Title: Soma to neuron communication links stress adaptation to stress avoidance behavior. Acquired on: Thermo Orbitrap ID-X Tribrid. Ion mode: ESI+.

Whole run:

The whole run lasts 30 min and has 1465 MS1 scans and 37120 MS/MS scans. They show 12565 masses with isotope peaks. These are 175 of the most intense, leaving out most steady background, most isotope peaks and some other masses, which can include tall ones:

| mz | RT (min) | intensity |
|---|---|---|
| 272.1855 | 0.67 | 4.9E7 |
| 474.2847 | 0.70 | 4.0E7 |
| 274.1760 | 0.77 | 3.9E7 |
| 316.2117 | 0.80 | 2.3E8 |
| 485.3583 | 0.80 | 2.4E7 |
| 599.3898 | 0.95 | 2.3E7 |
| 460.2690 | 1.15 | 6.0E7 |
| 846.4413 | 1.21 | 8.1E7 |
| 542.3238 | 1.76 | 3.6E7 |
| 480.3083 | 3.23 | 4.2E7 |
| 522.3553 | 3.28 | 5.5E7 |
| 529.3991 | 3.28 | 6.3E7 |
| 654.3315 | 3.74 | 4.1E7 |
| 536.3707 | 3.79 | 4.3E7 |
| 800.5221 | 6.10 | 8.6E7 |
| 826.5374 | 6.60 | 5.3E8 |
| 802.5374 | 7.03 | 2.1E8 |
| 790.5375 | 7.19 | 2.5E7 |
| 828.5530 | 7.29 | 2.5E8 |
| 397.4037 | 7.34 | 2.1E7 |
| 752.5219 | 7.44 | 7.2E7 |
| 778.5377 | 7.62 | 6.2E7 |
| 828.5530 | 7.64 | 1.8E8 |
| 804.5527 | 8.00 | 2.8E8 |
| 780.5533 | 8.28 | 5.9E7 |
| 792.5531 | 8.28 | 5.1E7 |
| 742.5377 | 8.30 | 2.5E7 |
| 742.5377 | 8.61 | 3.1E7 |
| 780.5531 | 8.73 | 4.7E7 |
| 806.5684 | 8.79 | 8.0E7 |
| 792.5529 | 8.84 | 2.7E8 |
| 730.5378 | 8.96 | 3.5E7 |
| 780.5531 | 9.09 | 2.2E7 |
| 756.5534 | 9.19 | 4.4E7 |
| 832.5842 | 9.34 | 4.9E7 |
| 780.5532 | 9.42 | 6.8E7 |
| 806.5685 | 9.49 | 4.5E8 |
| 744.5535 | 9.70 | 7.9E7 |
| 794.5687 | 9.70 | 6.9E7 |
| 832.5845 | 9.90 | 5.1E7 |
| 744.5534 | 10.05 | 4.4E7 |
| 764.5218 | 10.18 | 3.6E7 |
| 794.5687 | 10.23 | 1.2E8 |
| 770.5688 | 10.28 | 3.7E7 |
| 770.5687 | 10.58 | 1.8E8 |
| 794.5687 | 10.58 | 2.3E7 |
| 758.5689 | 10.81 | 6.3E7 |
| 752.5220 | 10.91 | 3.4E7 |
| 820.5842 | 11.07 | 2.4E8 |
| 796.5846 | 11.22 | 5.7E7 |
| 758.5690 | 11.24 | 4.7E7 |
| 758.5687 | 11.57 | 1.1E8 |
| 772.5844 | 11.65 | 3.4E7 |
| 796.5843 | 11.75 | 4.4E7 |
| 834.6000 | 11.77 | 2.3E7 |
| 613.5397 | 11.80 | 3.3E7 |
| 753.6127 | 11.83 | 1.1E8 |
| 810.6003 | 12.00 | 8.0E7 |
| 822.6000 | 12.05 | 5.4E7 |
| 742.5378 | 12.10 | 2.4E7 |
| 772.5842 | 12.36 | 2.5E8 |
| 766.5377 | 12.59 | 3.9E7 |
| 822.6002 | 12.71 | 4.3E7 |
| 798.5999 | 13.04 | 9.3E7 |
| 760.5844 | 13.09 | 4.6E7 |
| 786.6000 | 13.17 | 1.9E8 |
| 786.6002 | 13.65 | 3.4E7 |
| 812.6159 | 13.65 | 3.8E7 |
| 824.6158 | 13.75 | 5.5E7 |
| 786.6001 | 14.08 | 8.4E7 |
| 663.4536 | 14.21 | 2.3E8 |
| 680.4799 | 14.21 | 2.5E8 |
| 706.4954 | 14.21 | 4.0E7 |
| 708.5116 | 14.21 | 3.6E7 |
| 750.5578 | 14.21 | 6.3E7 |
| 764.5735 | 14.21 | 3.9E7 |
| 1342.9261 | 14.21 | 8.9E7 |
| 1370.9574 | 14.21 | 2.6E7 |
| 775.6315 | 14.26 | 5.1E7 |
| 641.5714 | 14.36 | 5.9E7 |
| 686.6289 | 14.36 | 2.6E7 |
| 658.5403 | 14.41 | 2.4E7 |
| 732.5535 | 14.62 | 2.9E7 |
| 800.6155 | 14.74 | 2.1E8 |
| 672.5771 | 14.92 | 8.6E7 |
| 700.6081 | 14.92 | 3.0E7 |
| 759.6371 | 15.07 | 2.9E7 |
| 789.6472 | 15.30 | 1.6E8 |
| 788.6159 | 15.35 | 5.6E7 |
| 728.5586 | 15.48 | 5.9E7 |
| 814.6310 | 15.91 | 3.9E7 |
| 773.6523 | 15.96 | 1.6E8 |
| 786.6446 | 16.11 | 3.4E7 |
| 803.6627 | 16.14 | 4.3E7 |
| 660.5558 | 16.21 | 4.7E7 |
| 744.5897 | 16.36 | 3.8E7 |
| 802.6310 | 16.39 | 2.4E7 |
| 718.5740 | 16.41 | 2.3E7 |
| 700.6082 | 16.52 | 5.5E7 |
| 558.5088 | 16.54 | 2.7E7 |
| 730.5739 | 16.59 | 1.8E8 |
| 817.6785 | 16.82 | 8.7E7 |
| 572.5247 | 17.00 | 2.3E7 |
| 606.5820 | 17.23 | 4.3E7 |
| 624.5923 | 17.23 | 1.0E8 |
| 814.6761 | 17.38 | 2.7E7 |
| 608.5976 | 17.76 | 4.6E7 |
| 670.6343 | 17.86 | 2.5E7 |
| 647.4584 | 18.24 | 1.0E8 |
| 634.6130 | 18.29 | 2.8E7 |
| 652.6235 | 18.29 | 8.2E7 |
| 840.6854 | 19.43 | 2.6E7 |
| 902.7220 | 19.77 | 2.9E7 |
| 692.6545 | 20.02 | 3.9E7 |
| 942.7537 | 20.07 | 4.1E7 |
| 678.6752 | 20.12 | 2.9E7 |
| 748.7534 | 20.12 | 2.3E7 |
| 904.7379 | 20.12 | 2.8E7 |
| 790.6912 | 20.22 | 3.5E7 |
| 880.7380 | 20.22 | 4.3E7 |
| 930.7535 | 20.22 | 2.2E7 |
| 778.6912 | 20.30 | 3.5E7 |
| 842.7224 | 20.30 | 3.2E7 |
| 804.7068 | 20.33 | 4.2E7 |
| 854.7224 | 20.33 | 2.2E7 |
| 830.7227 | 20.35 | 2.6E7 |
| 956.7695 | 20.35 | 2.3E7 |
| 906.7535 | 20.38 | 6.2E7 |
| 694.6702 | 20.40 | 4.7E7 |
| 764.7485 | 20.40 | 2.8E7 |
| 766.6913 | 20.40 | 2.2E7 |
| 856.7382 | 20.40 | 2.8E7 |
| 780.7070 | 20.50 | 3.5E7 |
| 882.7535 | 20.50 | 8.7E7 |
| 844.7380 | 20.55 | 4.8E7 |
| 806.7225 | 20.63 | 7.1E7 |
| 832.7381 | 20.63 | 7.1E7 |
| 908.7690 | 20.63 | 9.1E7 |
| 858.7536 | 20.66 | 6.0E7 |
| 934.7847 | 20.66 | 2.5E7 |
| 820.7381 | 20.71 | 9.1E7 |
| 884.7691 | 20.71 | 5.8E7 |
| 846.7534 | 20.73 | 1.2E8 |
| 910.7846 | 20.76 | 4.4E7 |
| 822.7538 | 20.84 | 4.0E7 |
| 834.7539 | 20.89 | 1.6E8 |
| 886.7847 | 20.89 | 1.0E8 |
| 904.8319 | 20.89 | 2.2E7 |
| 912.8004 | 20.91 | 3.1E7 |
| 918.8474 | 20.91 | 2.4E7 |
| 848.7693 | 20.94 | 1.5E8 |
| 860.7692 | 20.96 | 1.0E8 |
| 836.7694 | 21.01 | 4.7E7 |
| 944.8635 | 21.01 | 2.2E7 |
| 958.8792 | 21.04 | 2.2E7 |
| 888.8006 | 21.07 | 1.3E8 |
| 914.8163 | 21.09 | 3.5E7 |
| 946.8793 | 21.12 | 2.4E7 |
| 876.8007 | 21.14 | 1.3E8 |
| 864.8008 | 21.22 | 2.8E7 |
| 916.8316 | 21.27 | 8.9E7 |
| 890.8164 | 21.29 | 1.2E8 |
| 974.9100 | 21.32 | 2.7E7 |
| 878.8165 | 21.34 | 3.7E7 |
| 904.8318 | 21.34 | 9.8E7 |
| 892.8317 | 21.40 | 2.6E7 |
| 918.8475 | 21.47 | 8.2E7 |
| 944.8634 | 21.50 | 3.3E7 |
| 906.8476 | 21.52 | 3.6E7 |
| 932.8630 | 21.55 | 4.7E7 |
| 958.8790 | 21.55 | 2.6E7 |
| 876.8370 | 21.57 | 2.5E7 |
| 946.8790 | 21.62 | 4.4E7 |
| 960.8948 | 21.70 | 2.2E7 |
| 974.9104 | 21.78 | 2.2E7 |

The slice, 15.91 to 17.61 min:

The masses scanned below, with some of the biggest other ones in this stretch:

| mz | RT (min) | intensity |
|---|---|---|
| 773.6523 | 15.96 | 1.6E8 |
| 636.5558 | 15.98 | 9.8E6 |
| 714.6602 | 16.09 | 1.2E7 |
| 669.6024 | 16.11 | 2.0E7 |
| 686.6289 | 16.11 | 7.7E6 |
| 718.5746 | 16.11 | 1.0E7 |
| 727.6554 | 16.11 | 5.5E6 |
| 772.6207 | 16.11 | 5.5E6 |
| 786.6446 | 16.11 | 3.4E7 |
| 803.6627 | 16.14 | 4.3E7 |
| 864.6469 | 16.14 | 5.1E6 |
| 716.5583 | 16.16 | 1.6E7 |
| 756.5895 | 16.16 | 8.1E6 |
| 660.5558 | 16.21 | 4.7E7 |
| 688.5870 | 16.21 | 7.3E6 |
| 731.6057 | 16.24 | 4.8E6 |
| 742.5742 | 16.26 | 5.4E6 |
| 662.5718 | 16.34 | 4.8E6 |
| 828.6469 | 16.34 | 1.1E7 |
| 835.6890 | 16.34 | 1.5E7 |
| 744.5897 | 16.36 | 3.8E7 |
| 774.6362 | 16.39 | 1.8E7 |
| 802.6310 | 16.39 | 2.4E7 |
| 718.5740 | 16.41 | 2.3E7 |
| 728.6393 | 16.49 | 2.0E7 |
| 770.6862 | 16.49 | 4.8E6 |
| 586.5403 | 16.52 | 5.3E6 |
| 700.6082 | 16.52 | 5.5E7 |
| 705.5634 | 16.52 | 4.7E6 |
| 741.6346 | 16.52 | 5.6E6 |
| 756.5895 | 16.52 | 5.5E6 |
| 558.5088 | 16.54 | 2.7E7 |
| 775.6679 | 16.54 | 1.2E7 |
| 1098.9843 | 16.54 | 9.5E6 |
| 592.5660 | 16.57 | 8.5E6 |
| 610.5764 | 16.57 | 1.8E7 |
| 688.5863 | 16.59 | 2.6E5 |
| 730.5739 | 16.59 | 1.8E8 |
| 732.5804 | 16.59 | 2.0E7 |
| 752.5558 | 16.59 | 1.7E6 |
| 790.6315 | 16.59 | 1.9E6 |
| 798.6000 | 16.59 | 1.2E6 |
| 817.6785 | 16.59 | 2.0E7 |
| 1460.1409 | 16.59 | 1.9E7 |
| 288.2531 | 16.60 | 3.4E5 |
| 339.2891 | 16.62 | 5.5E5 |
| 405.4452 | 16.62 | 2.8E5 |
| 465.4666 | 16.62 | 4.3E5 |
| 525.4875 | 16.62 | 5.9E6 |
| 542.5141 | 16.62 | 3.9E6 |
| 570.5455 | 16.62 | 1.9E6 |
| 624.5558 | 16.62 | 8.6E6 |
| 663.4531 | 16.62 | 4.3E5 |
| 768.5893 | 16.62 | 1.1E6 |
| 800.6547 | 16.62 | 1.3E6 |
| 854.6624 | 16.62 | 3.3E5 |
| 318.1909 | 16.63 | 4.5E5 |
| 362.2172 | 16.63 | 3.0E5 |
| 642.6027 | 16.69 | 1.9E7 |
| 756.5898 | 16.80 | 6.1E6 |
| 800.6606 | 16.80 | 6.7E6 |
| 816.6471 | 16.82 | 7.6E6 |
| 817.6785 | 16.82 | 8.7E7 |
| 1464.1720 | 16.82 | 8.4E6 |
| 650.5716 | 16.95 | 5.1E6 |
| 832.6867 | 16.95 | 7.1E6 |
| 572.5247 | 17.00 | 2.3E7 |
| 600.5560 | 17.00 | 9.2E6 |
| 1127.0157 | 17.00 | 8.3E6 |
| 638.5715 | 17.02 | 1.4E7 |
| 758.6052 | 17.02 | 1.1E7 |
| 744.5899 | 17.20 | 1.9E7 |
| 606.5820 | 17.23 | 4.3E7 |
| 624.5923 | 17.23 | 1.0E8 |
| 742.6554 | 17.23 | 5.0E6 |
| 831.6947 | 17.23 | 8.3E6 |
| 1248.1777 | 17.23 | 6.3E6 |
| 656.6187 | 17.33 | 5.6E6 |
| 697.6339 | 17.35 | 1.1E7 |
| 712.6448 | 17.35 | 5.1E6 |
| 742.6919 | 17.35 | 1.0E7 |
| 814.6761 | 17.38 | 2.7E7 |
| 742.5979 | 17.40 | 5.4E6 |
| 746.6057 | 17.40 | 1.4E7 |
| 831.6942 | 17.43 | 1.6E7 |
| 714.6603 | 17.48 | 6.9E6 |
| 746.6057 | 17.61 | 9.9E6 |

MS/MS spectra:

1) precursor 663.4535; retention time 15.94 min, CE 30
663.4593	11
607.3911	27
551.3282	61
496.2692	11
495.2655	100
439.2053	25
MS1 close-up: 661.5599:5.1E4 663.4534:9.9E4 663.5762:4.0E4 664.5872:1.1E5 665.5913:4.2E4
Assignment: [M+H]+ of C42H63O4P, probably Tris(2,4-di-tert-butylphenyl)phosphate, CC(C)(C)c1ccc(OP(=O)(Oc2ccc(C(C)(C)C)cc2C(C)(C)C)Oc2ccc(C(C)(C)C)cc2C(C)(C)C)c(C(C)(C)C)c1. Class: Organic phosphoric acids and derivatives.
Peak formulas, by exact mass:
- 495.2655: C30H40O4P+
- 551.3282: C34H48O4P+
- 607.3911: C38H56O4P+ (loss of C4H8)
- 663.4593: precursor
Possible structures for C42H63O4P [M+H]+ (probability):
- Tris(2,4-di-tert-butylphenyl)phosphate, CC(C)(C)c1ccc(OP(=O)(Oc2ccc(C(C)(C)C)cc2C(C)(C)C)Oc2ccc(C(C)(C)C)cc2C(C)(C)C)c(C(C)(C)C)c1 0.82
- other 0.18

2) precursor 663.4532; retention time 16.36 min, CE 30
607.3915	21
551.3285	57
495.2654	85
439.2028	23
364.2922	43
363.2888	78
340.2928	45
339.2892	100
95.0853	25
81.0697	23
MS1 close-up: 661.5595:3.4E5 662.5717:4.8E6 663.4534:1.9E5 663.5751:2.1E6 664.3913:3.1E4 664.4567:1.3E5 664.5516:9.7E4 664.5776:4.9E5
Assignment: Likely formula C42H63O4P ([M+H]+, ion C42H64O4P+). The spectrum may be mixed.
Peak formulas, by exact mass:
- 81.0697: C6H9+
- 95.0853: C7H11+
- 439.2028: C26H32O4P+
- 495.2654: C30H40O4P+
- 551.3285: C34H48O4P+
- 607.3915: C38H56O4P+ (loss of C4H8)
Possible structures for C42H63O4P [M+H]+ (probability):
- Tris(2,4-di-tert-butylphenyl)phosphate, CC(C)(C)c1ccc(OP(=O)(Oc2ccc(C(C)(C)C)cc2C(C)(C)C)Oc2ccc(C(C)(C)C)cc2C(C)(C)C)c(C(C)(C)C)c1 0.28
- tris(3,5-ditert-butylphenyl) phosphate, CC(C)(C)c1cc(OP(=O)(Oc2cc(C(C)(C)C)cc(C(C)(C)C)c2)Oc2cc(C(C)(C)C)cc(C(C)(C)C)c2)cc(C(C)(C)C)c1 0.04
- tris(2,5-ditert-butylphenyl) phosphate, CC(C)(C)c1ccc(C(C)(C)C)c(OP(=O)(Oc2cc(C(C)(C)C)ccc2C(C)(C)C)Oc2cc(C(C)(C)C)ccc2C(C)(C)C)c1 0.03
- other 0.65

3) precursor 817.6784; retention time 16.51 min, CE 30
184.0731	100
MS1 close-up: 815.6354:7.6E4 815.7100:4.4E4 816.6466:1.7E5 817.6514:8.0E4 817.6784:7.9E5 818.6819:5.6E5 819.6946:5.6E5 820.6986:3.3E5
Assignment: Best ion formula, uncertain: C46H94N2O7P+. This ion alone may not settle the call.
Peak formulas, by exact mass:
- 184.0731: C5H15NO4P+

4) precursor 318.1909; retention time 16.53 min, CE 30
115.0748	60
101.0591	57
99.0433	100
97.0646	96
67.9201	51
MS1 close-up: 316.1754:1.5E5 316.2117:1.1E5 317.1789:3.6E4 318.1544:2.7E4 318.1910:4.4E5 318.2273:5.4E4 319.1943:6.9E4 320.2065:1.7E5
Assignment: Composition C15H28NO6+; not identified further.
Peak formulas, by exact mass:
- 97.0646: C6H9O+
- 99.0433: C5H7O2+
- 101.0591: C5H9O2+
- 115.0748: C6H11O2+
Possible structures for C15H24O6 [M+NH4]+ (probability):
- C=CC(=O)OCCOCC(C)(C)COCCOC(=O)C=C 0.13
- other 0.87

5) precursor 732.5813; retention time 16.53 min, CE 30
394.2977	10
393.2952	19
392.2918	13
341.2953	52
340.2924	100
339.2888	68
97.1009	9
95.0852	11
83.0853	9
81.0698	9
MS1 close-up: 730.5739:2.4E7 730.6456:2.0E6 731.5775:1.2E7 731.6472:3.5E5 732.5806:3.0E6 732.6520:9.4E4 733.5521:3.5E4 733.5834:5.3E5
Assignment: Best ion formula, uncertain: C41H81NO7P+. The selected precursor is its M+2 isotope peak.

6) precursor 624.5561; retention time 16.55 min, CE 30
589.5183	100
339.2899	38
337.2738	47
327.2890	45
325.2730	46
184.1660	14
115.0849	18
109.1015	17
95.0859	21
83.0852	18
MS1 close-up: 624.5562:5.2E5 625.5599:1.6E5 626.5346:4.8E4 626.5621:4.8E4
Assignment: diacylglycerol; DG 35:2; C38H70O5; [M+NH4]+. Only the total of carbons and double bonds is known.
Peak formulas, by exact mass:
- 83.0852: C6H11+
- 95.0859: C7H11+
- 109.1015: C8H13+
- 325.2730: C20H37O3+
- 327.2890: C20H39O3+
- 337.2738: C21H37O3+
- 589.5183: C38H69O4+ (loss of H2O + NH3)

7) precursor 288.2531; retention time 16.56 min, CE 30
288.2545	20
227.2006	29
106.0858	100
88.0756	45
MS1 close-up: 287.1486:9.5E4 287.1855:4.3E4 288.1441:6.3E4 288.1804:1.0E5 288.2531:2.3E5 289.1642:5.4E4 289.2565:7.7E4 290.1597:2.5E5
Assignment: Lauryl diethanolamide, CCCCCCCCCCCC(=O)N(CCO)CCO or a close isomer (C16H33NO3, [M+H]+). Class: Fatty Acyls.
Peak formulas, by exact mass:
- 88.0756: C4H10NO+
- 106.0858: C4H12NO2+
- 227.2006: C14H27O2+ (loss of C2H7NO)
- 288.2545: precursor
Possible structures for C16H33NO3 [M+H]+ (probability):
- Lauryl diethanolamide, CCCCCCCCCCCC(=O)N(CCO)CCO 0.16
- other 0.84

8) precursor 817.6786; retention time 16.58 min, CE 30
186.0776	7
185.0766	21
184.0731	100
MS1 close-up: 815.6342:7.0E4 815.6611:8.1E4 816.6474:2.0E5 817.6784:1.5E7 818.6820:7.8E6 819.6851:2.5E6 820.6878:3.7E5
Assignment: Best ion formula, uncertain: C46H94N2O7P+. This ion alone may not settle the call.
Peak formulas, by exact mass:
- 184.0731: C5H15NO4P+

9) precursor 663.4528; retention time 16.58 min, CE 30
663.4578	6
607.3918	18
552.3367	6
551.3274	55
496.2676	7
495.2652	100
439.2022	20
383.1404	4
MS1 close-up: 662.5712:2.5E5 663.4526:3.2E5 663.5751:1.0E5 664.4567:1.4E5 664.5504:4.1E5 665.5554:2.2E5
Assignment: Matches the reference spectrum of Tris(2,4-di-tert-butylphenyl)phosphate. Formula C42H63O4P, ion [M+H]+, structure CC(C)(C)c1ccc(OP(=O)(Oc2ccc(C(C)(C)C)cc2C(C)(C)C)Oc2ccc(C(C)(C)C)cc2C(C)(C)C)c(C(C)(C)C)c1. (Organic phosphoric acids and derivatives).
Peak formulas, by exact mass:
- 383.1404: C22H24O4P+
- 439.2022: C26H32O4P+
- 495.2652: C30H40O4P+
- 551.3274: C34H48O4P+
- 663.4578: precursor

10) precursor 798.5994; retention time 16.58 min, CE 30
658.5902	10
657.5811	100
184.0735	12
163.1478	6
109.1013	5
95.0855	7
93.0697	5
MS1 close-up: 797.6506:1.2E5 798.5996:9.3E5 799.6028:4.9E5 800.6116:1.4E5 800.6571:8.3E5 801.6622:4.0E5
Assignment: Composition C45H85NO8P+; not identified further. Class: Glycerophospholipids.
Peak formulas, by exact mass:
- 93.0697: C7H9+
- 95.0855: C7H11+
- 109.1013: C8H13+
- 163.1478: C12H19+
- 184.0735: C5H15NO4P+
- 657.5811: C43H77O4+
- 658.5902: C39H81NO4P+

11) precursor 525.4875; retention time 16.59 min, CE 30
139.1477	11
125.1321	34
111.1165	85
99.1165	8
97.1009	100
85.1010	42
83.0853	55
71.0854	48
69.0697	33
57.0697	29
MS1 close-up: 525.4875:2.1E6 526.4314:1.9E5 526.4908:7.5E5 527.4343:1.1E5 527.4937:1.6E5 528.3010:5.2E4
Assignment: Best ion formula, uncertain: C33H65O4+. This ion alone may not settle the call.
Peak formulas, by exact mass:
- 57.0697: C4H9+
- 69.0697: C5H9+
- 71.0854: C5H11+
- 83.0853: C6H11+
- 85.1010: C6H13+
- 97.1009: C7H13+
- 99.1165: C7H15+
- 111.1165: C8H15+
- 125.1321: C9H17+
- 139.1477: C10H19+

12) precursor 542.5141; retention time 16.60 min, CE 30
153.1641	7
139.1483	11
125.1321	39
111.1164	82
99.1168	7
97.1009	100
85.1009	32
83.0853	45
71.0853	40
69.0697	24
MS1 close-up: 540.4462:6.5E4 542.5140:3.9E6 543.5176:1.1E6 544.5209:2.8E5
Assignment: Likely formula C33H64O4 ([M+NH4]+, ion C33H68NO4+).
Peak formulas, by exact mass:
- 69.0697: C5H9+
- 71.0853: C5H11+
- 83.0853: C6H11+
- 85.1009: C6H13+
- 97.1009: C7H13+
- 99.1168: C7H15+
- 111.1164: C8H15+
- 125.1321: C9H17+
- 139.1483: C10H19+
- 153.1641: C11H21+

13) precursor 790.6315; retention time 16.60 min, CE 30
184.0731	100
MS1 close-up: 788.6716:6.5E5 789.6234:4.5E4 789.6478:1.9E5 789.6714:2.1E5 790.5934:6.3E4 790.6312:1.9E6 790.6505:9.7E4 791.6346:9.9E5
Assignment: Composition C44H89NO8P+; not identified further. Class: Glycerophospholipids.
Peak formulas, by exact mass:
- 184.0731: C5H15NO4P+

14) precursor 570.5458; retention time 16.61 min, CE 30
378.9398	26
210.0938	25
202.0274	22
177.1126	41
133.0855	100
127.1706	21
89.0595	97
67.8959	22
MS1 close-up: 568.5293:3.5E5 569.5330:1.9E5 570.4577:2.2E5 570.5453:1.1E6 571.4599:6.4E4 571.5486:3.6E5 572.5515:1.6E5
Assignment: Best ion formula, uncertain: C35H72NO4+. A better scan would help confirm this.

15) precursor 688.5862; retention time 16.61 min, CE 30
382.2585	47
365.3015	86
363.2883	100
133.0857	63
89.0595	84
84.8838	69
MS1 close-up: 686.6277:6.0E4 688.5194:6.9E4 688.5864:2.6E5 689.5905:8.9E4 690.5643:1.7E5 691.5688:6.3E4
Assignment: Best ion formula, uncertain: C43H78NO5+.
Peak formulas, by exact mass:
- 363.2883: C23H39O3+
- 382.2585: C21H36NO5+

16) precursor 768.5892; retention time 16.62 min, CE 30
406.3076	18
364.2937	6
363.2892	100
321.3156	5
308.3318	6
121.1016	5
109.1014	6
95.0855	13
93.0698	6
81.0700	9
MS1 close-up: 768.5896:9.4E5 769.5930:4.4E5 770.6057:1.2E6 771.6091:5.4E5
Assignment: Likely formula C44H82NO7P ([M+H]+, ion C44H83NO7P+). Class: Glycerophospholipids.
Peak formulas, by exact mass:
- 81.0700: C6H9+
- 93.0698: C7H9+
- 95.0855: C7H11+
- 109.1014: C8H13+
- 121.1016: C9H13+
- 363.2892: C23H39O3+
- 406.3076: C21H45NO4P+

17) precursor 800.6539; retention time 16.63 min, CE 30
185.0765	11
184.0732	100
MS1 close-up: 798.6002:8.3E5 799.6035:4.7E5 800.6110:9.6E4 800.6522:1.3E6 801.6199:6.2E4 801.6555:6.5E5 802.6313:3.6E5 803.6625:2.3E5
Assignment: [M+H]+ of PC O-38:2, C46H90NO7P (rule-based lipid annotation).
Peak formulas, by exact mass:
- 184.0732: C5H15NO4P+

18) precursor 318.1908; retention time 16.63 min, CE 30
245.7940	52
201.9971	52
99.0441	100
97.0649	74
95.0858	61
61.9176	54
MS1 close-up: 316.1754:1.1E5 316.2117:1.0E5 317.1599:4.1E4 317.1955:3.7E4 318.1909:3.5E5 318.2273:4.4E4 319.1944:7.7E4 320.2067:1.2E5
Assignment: Composition C15H28NO6+; not identified further. A better scan would help confirm this.
Peak formulas, by exact mass:
- 95.0858: C7H11+
- 97.0649: C6H9O+
- 99.0441: C5H7O2+

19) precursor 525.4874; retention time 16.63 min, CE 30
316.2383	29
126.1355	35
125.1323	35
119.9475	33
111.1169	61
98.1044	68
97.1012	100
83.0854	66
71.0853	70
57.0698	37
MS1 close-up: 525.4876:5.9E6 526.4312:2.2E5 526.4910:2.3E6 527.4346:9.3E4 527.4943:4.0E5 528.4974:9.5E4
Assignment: Comes out with scan 12, and together they fit one molecule, C33H64O4, as [M+NH4]+ there and [M+H]+ here. The ion is then C33H65O4+.
Peak formulas, by exact mass:
- 57.0698: C4H9+
- 71.0853: C5H11+
- 83.0854: C6H11+
- 97.1012: C7H13+
- 111.1169: C8H15+
- 125.1323: C9H17+

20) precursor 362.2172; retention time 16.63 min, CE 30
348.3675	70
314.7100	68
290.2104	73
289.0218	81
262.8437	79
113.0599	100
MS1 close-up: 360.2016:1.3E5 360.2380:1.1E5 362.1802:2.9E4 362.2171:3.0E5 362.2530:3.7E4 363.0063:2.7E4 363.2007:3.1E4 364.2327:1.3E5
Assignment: Composition C17H32NO7+; not identified further. A better scan would help confirm this. Some main peaks are unassigned, so the spectrum may be mixed.

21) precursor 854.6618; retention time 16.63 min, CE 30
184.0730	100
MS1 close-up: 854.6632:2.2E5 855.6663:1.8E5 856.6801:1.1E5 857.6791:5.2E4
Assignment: Best ion formula, uncertain: C49H93NO8P+.
Peak formulas, by exact mass:
- 184.0730: C5H15NO4P+

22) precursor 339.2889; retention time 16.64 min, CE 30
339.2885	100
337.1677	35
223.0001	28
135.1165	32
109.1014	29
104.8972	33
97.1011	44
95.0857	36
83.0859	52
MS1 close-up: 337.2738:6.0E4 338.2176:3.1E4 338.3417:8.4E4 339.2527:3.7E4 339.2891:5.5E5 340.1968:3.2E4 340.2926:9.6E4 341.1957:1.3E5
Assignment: Composition C21H39O3+; not identified further. Possibly formed in the source.
Peak formulas, by exact mass:
- 83.0859: C6H11+
- 95.0857: C7H11+
- 97.1011: C7H13+
- 109.1014: C8H13+
- 135.1165: C10H15+
- 339.2885: precursor

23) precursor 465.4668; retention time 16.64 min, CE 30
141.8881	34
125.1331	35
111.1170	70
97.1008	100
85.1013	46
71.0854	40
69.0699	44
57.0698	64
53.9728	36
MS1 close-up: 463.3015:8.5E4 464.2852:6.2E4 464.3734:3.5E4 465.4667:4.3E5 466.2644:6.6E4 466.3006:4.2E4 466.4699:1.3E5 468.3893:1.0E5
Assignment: Best ion formula, uncertain: C31H61O2+.
Peak formulas, by exact mass:
- 57.0698: C4H9+
- 69.0699: C5H9+
- 71.0854: C5H11+
- 85.1013: C6H13+
- 97.1008: C7H13+
- 111.1170: C8H15+
- 125.1331: C9H17+

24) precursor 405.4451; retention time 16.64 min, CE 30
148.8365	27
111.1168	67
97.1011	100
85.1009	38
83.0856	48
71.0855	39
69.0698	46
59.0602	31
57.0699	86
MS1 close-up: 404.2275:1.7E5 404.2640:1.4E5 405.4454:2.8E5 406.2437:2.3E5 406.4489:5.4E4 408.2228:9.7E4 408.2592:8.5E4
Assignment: The ion is best explained as C29H57+.
Peak formulas, by exact mass:
- 57.0699: C4H9+
- 69.0698: C5H9+
- 71.0855: C5H11+
- 83.0856: C6H11+
- 85.1009: C6H13+
- 97.1011: C7H13+
- 111.1168: C8H15+

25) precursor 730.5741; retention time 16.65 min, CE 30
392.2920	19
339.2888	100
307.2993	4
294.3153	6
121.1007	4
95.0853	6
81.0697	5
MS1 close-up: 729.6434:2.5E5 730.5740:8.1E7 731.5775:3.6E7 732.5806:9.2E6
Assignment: Composition C41H81NO7P+; not identified further. Class: Glycerophospholipids.
Peak formulas, by exact mass:
- 81.0697: C6H9+
- 95.0853: C7H11+
- 121.1007: C9H13+
- 294.3153: C20H40N+
- 307.2993: C21H39O+
- 339.2888: C21H39O3+
- 392.2920: C20H43NO4P+

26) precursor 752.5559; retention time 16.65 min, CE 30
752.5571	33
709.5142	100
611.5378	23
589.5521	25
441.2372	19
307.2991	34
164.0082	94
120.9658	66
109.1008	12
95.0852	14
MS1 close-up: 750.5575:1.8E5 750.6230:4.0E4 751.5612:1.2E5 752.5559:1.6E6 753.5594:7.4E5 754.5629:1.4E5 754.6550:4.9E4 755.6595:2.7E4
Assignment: Composition C41H80NNaO7P+; not identified further. Class: Glycerophospholipids. This ion alone may not settle the call.
Peak formulas, by exact mass:
- 95.0852: C7H11+
- 109.1008: C8H13+
- 164.0082: C2H8NNaO4P+
- 307.2991: C21H39O+
- 441.2372: C21H39NaO6P+
- 589.5521: C37H74NaO3+
- 611.5378: C39H72NaO3+
- 709.5142: C39H75NaO7P+ (loss of C2H5N)
- 752.5571: precursor

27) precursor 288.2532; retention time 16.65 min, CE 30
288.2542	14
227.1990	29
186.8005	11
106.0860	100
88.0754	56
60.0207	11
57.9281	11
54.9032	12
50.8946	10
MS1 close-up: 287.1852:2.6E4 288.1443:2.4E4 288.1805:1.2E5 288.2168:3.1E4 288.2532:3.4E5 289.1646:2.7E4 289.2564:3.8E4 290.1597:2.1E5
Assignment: Lauryl diethanolamide, CCCCCCCCCCCC(=O)N(CCO)CCO or a close isomer (C16H33NO3, [M+H]+). Class: Fatty Acyls.
Peak formulas, by exact mass:
- 88.0754: C4H10NO+
- 106.0860: C4H12NO2+
- 288.2542: precursor
Possible structures for C16H33NO3 [M+H]+ (probability):
- Lauryl diethanolamide, CCCCCCCCCCCC(=O)N(CCO)CCO 0.16
- other 0.84

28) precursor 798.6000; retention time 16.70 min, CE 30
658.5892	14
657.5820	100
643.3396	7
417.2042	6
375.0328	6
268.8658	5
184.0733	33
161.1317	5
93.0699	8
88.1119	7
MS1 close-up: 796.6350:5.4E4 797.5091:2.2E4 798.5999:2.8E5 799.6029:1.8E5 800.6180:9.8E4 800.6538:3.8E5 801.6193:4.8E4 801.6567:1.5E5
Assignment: Composition C45H85NO8P+; not identified further. Class: Glycerophospholipids.
Peak formulas, by exact mass:
- 88.1119: C5H14N+
- 93.0699: C7H9+
- 161.1317: C12H17+
- 184.0733: C5H15NO4P+
- 657.5820: C43H77O4+
- 658.5892: C39H81NO4P+

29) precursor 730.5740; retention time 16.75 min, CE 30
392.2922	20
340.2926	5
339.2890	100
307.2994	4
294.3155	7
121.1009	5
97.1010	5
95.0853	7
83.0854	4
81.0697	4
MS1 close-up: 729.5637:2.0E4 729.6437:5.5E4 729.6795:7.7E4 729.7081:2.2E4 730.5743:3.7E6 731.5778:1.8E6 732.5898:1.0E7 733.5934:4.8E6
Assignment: Composition C41H81NO7P+; not identified further. Class: Glycerophospholipids.
Peak formulas, by exact mass:
- 81.0697: C6H9+
- 83.0854: C6H11+
- 95.0853: C7H11+
- 97.1010: C7H13+
- 121.1009: C9H13+
- 294.3155: C20H40N+
- 307.2994: C21H39O+
- 339.2890: C21H39O3+
- 392.2922: C20H43NO4P+

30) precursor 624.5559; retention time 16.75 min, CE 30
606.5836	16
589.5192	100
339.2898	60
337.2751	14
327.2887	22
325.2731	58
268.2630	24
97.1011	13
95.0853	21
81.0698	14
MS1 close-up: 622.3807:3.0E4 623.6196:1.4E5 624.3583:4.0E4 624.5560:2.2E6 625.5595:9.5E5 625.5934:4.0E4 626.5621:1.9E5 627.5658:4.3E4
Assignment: Composition C38H74NO5+; not identified further. Class: Glycerolipids.
Peak formulas, by exact mass:
- 81.0698: C6H9+
- 95.0853: C7H11+
- 97.1011: C7H13+
- 268.2630: C17H34NO+
- 325.2731: C20H37O3+
- 327.2887: C20H39O3+
- 337.2751: C24H35N+•
- 589.5192: C38H69O4+ (loss of H2O + NH3)

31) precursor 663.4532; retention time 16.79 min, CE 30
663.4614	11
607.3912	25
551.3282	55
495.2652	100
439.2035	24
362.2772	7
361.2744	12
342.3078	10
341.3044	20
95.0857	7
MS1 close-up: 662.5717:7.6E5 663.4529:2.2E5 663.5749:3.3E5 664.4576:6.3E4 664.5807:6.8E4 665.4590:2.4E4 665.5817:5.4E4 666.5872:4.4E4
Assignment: [M+H]+ of C42H63O4P, probably Tris(2,4-di-tert-butylphenyl)phosphate, CC(C)(C)c1ccc(OP(=O)(Oc2ccc(C(C)(C)C)cc2C(C)(C)C)Oc2ccc(C(C)(C)C)cc2C(C)(C)C)c(C(C)(C)C)c1. Class: Organic phosphoric acids and derivatives. The spectrum may be mixed.
Peak formulas, by exact mass:
- 95.0857: C7H11+
- 439.2035: C26H32O4P+
- 495.2652: C30H40O4P+
- 551.3282: C34H48O4P+
- 607.3912: C38H56O4P+ (loss of C4H8)
Possible structures for C42H63O4P [M+H]+ (probability):
- Tris(2,4-di-tert-butylphenyl)phosphate, CC(C)(C)c1ccc(OP(=O)(Oc2ccc(C(C)(C)C)cc2C(C)(C)C)Oc2ccc(C(C)(C)C)cc2C(C)(C)C)c(C(C)(C)C)c1 0.76
- tris(3,5-ditert-butylphenyl) phosphate, CC(C)(C)c1cc(OP(=O)(Oc2cc(C(C)(C)C)cc(C(C)(C)C)c2)Oc2cc(C(C)(C)C)cc(C(C)(C)C)c2)cc(C(C)(C)C)c1 0.04
- other 0.20

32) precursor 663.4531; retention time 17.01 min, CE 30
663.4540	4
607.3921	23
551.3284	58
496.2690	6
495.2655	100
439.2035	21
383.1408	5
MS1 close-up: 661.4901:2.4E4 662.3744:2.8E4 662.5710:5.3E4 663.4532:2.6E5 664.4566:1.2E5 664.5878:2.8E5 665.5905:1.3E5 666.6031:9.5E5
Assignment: Neutral formula C42H63O4P ([M+H]+); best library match Tris(2,4-di-tert-butylphenyl)phosphate, SMILES c1cc(C(C)(C)C)cc(C(C)(C)C)c1OP(=O)(Oc1ccc(C(C)(C)C)cc1C(C)(C)C)Oc1ccc(C(C)(C)C)cc1C(C)(C)C. Belongs to Organic phosphoric acids and derivatives.
Peak formulas, by exact mass:
- 383.1408: C22H24O4P+
- 439.2035: C26H32O4P+
- 495.2655: C30H40O4P+
- 551.3284: C34H48O4P+
- 663.4540: precursor

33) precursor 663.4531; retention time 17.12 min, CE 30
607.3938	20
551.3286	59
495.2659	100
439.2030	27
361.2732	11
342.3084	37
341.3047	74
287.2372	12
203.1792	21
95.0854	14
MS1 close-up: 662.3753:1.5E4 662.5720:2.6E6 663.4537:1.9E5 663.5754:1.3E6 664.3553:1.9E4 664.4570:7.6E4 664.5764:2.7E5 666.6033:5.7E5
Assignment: Likely Tris(2,4-di-tert-butylphenyl)phosphate, CC(C)(C)c1ccc(OP(=O)(Oc2ccc(C(C)(C)C)cc2C(C)(C)C)Oc2ccc(C(C)(C)C)cc2C(C)(C)C)c(C(C)(C)C)c1 or a close isomer (C42H63O4P, [M+H]+). The spectrum may be mixed.
Peak formulas, by exact mass:
- 95.0854: C7H11+
- 203.1792: C15H23+
- 287.2372: C20H31O+
- 439.2030: C26H32O4P+
- 495.2659: C30H40O4P+
- 551.3286: C34H48O4P+
Possible structures for C42H63O4P [M+H]+ (probability):
- Tris(2,4-di-tert-butylphenyl)phosphate, CC(C)(C)c1ccc(OP(=O)(Oc2ccc(C(C)(C)C)cc2C(C)(C)C)Oc2ccc(C(C)(C)C)cc2C(C)(C)C)c(C(C)(C)C)c1 0.27
- tris(3,5-ditert-butylphenyl) phosphate, CC(C)(C)c1cc(OP(=O)(Oc2cc(C(C)(C)C)cc(C(C)(C)C)c2)Oc2cc(C(C)(C)C)cc(C(C)(C)C)c2)cc(C(C)(C)C)c1 0.08
- tris(2,5-ditert-butylphenyl) phosphate, CC(C)(C)c1ccc(C(C)(C)C)c(OP(=O)(Oc2cc(C(C)(C)C)ccc2C(C)(C)C)Oc2cc(C(C)(C)C)ccc2C(C)(C)C)c1 0.04
- tris(3,4-ditert-butylphenyl) phosphate, CC(C)(C)c1ccc(OP(=O)(Oc2ccc(C(C)(C)C)c(C(C)(C)C)c2)Oc2ccc(C(C)(C)C)c(C(C)(C)C)c2)cc1C(C)(C)C 0.03
- other 0.58

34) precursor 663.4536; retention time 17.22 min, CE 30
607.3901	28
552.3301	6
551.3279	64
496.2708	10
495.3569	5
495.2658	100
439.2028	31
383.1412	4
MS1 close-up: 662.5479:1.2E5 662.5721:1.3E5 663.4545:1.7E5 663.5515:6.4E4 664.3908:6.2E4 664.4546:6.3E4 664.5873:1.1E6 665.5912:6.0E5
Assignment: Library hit: Tris(2,4-di-tert-butylphenyl)phosphate; C42H63O4P; [M+H]+; CC(C)(C)c1ccc(OP(=O)(Oc2ccc(C(C)(C)C)cc2C(C)(C)C)Oc2ccc(C(C)(C)C)cc2C(C)(C)C)c(C(C)(C)C)c1. Class: Organic acids and derivatives / Organic phosphoric acids and derivatives.
Peak formulas, by exact mass:
- 439.2028: C26H32O4P+
- 495.2658: C30H40O4P+
- 551.3279: C34H48O4P+
- 607.3901: C38H56O4P+ (loss of C4H8)

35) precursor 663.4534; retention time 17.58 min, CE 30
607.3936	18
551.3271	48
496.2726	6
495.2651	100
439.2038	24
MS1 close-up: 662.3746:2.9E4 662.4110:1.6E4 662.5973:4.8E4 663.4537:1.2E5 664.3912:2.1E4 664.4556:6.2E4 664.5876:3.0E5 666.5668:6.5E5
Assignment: [M+H]+ of C42H63O4P, probably Tris(2,4-di-tert-butylphenyl)phosphate, CC(C)(C)c1ccc(OP(=O)(Oc2ccc(C(C)(C)C)cc2C(C)(C)C)Oc2ccc(C(C)(C)C)cc2C(C)(C)C)c(C(C)(C)C)c1. Class: Organic phosphoric acids and derivatives.
Peak formulas, by exact mass:
- 495.2651: C30H40O4P+
- 551.3271: C34H48O4P+
Possible structures for C42H63O4P [M+H]+ (probability):
- Tris(2,4-di-tert-butylphenyl)phosphate, CC(C)(C)c1ccc(OP(=O)(Oc2ccc(C(C)(C)C)cc2C(C)(C)C)Oc2ccc(C(C)(C)C)cc2C(C)(C)C)c(C(C)(C)C)c1 0.82
- other 0.18

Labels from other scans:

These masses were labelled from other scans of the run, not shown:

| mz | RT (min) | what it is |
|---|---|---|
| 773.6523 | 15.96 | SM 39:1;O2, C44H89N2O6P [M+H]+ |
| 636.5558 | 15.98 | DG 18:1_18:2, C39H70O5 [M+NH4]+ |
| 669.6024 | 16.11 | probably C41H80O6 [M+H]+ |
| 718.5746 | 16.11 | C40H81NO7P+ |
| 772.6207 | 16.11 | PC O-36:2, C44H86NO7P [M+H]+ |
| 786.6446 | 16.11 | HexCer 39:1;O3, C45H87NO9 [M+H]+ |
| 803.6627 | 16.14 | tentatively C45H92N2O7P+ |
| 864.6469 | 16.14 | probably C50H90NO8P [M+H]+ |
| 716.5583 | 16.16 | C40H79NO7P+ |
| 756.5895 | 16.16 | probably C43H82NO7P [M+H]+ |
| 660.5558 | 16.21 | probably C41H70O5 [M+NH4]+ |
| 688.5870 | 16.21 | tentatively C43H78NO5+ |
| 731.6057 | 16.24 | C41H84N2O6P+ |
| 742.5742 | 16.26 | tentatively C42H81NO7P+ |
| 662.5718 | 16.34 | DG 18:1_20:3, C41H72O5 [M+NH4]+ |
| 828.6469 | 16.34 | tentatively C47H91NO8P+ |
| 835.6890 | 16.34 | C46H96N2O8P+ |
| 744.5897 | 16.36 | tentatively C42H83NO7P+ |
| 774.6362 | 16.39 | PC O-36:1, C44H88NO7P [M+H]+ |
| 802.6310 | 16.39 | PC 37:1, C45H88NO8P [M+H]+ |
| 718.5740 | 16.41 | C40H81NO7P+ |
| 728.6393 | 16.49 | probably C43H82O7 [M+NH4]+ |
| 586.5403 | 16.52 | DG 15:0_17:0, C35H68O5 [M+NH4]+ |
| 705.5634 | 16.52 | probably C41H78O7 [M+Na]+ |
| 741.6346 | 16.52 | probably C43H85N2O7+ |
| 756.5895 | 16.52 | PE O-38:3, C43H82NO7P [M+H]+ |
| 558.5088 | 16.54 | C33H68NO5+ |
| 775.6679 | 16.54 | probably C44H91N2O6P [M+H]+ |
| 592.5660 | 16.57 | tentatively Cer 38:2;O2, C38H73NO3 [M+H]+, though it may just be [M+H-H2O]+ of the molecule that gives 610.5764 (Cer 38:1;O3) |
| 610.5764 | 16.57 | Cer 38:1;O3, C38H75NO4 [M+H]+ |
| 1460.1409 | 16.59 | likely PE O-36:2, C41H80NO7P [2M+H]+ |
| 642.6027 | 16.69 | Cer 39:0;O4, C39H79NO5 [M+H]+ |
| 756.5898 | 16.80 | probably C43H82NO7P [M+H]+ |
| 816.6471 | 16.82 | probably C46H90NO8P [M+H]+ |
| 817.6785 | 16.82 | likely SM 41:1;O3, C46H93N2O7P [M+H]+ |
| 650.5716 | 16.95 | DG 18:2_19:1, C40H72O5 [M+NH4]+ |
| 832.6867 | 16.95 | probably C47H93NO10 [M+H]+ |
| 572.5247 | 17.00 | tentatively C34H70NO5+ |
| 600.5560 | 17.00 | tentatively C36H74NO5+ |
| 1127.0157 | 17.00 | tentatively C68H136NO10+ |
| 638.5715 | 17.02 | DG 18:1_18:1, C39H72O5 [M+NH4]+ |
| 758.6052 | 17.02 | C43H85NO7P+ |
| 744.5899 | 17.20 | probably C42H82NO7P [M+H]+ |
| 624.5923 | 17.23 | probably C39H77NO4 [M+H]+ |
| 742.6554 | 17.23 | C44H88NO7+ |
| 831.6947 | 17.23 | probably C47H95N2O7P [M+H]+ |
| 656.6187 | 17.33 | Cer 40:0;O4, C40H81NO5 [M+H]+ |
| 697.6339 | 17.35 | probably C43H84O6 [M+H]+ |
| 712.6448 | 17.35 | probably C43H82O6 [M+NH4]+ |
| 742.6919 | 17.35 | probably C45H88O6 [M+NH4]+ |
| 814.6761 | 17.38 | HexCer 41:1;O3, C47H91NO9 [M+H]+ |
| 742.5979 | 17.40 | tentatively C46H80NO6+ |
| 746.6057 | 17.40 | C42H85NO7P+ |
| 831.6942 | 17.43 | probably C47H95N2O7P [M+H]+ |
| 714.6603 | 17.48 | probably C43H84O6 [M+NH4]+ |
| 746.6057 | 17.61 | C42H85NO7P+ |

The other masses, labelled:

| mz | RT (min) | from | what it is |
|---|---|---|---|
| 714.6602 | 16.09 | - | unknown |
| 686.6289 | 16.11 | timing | probably [M+NH4]+ of the molecule that gives 669.6024 (C41H80O6) |
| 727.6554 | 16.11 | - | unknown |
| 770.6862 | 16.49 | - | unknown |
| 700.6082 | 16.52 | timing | probably [M+NH4]+ of the molecule that gives 705.5634 (C41H78O7) |
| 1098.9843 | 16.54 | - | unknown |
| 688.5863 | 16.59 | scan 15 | tentatively C43H78NO5+ |
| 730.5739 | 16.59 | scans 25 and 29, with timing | probably [M+H]+ of the molecule that gives 1460.1409 (likely PE O-36:2) |
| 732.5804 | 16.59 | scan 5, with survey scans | probably an isotope peak of 730.5739 |
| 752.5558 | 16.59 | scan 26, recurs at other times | probably C41H80NNaO7P+ (perhaps background, or a peak's tail) |
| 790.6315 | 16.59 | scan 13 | C44H89NO8P+ |
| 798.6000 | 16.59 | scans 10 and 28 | C45H85NO8P+ |
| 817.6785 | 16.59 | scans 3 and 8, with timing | probably [M+NH4]+ of the molecule that gives 800.6547 (PC O-38:2) |
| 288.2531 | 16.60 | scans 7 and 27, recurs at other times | Lauryl diethanolamide or an isomer, C16H33NO3 [M+H]+, usually a lab contaminant (perhaps background, or a peak's tail) |
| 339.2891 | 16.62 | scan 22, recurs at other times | C21H39O3+ (perhaps background, or a peak's tail) |
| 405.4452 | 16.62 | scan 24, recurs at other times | C29H57+ (perhaps background, or a peak's tail) |
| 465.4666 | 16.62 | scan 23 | tentatively C31H61O2+ |
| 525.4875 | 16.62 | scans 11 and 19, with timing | probably [M+H]+ of the molecule that gives 542.5141 (C33H64O4) |
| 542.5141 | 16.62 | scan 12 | probably C33H64O4 [M+NH4]+ |
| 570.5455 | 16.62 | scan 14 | tentatively C35H72NO4+ |
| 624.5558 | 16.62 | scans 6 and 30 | DG 35:2, C38H70O5 [M+NH4]+ |
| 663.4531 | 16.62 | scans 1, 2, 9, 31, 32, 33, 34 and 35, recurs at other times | likely Tris(2,4-di-tert-butylphenyl)phosphate, C42H63O4P [M+H]+, usually a lab contaminant (perhaps background, or a peak's tail) |
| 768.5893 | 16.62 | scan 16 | probably C44H82NO7P [M+H]+ |
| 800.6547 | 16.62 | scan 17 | PC O-38:2, C46H90NO7P [M+H]+ |
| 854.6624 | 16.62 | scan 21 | tentatively C49H93NO8P+ |
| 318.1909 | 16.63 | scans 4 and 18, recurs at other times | C15H28NO6+ (perhaps background, or a peak's tail) |
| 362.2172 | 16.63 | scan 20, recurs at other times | probably C17H32NO7+ (the spectrum may be mixed) (perhaps background, or a peak's tail) |
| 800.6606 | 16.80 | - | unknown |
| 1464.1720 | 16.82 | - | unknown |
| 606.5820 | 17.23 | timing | probably [M+H-H2O]+ of the molecule that gives 624.5923 (C39H77NO4) |
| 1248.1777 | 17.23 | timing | probably [2M+H]+ of the molecule that gives 624.5923 (C39H77NO4) |

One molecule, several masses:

- At 16.11 min, 2 masses probably come from one molecule, C41H80O6: 669.6024 [M+H]+ and 686.6289 [M+NH4]+.
- At 16.52 min, 2 masses probably come from one molecule, C41H78O7: 705.5634 [M+Na]+ and 700.6082 [M+NH4]+.
- At 16.59 min, 2 masses probably come from one molecule, likely PE O-36:2 (C41H80NO7P): 1460.1409 [2M+H]+ and 730.5739 [M+H]+.
- At 16.62 min, 2 masses probably come from one molecule, PC O-38:2 (C46H90NO7P): 800.6547 [M+H]+ and 817.6785 [M+NH4]+.
- At 16.62 min, 2 masses probably come from one molecule, C33H64O4: 542.5141 [M+NH4]+ and 525.4875 [M+H]+.
- At 17.23 min, 3 masses probably come from one molecule, C39H77NO4: 624.5923 [M+H]+, 606.5820 [M+H-H2O]+ and 1248.1777 [2M+H]+.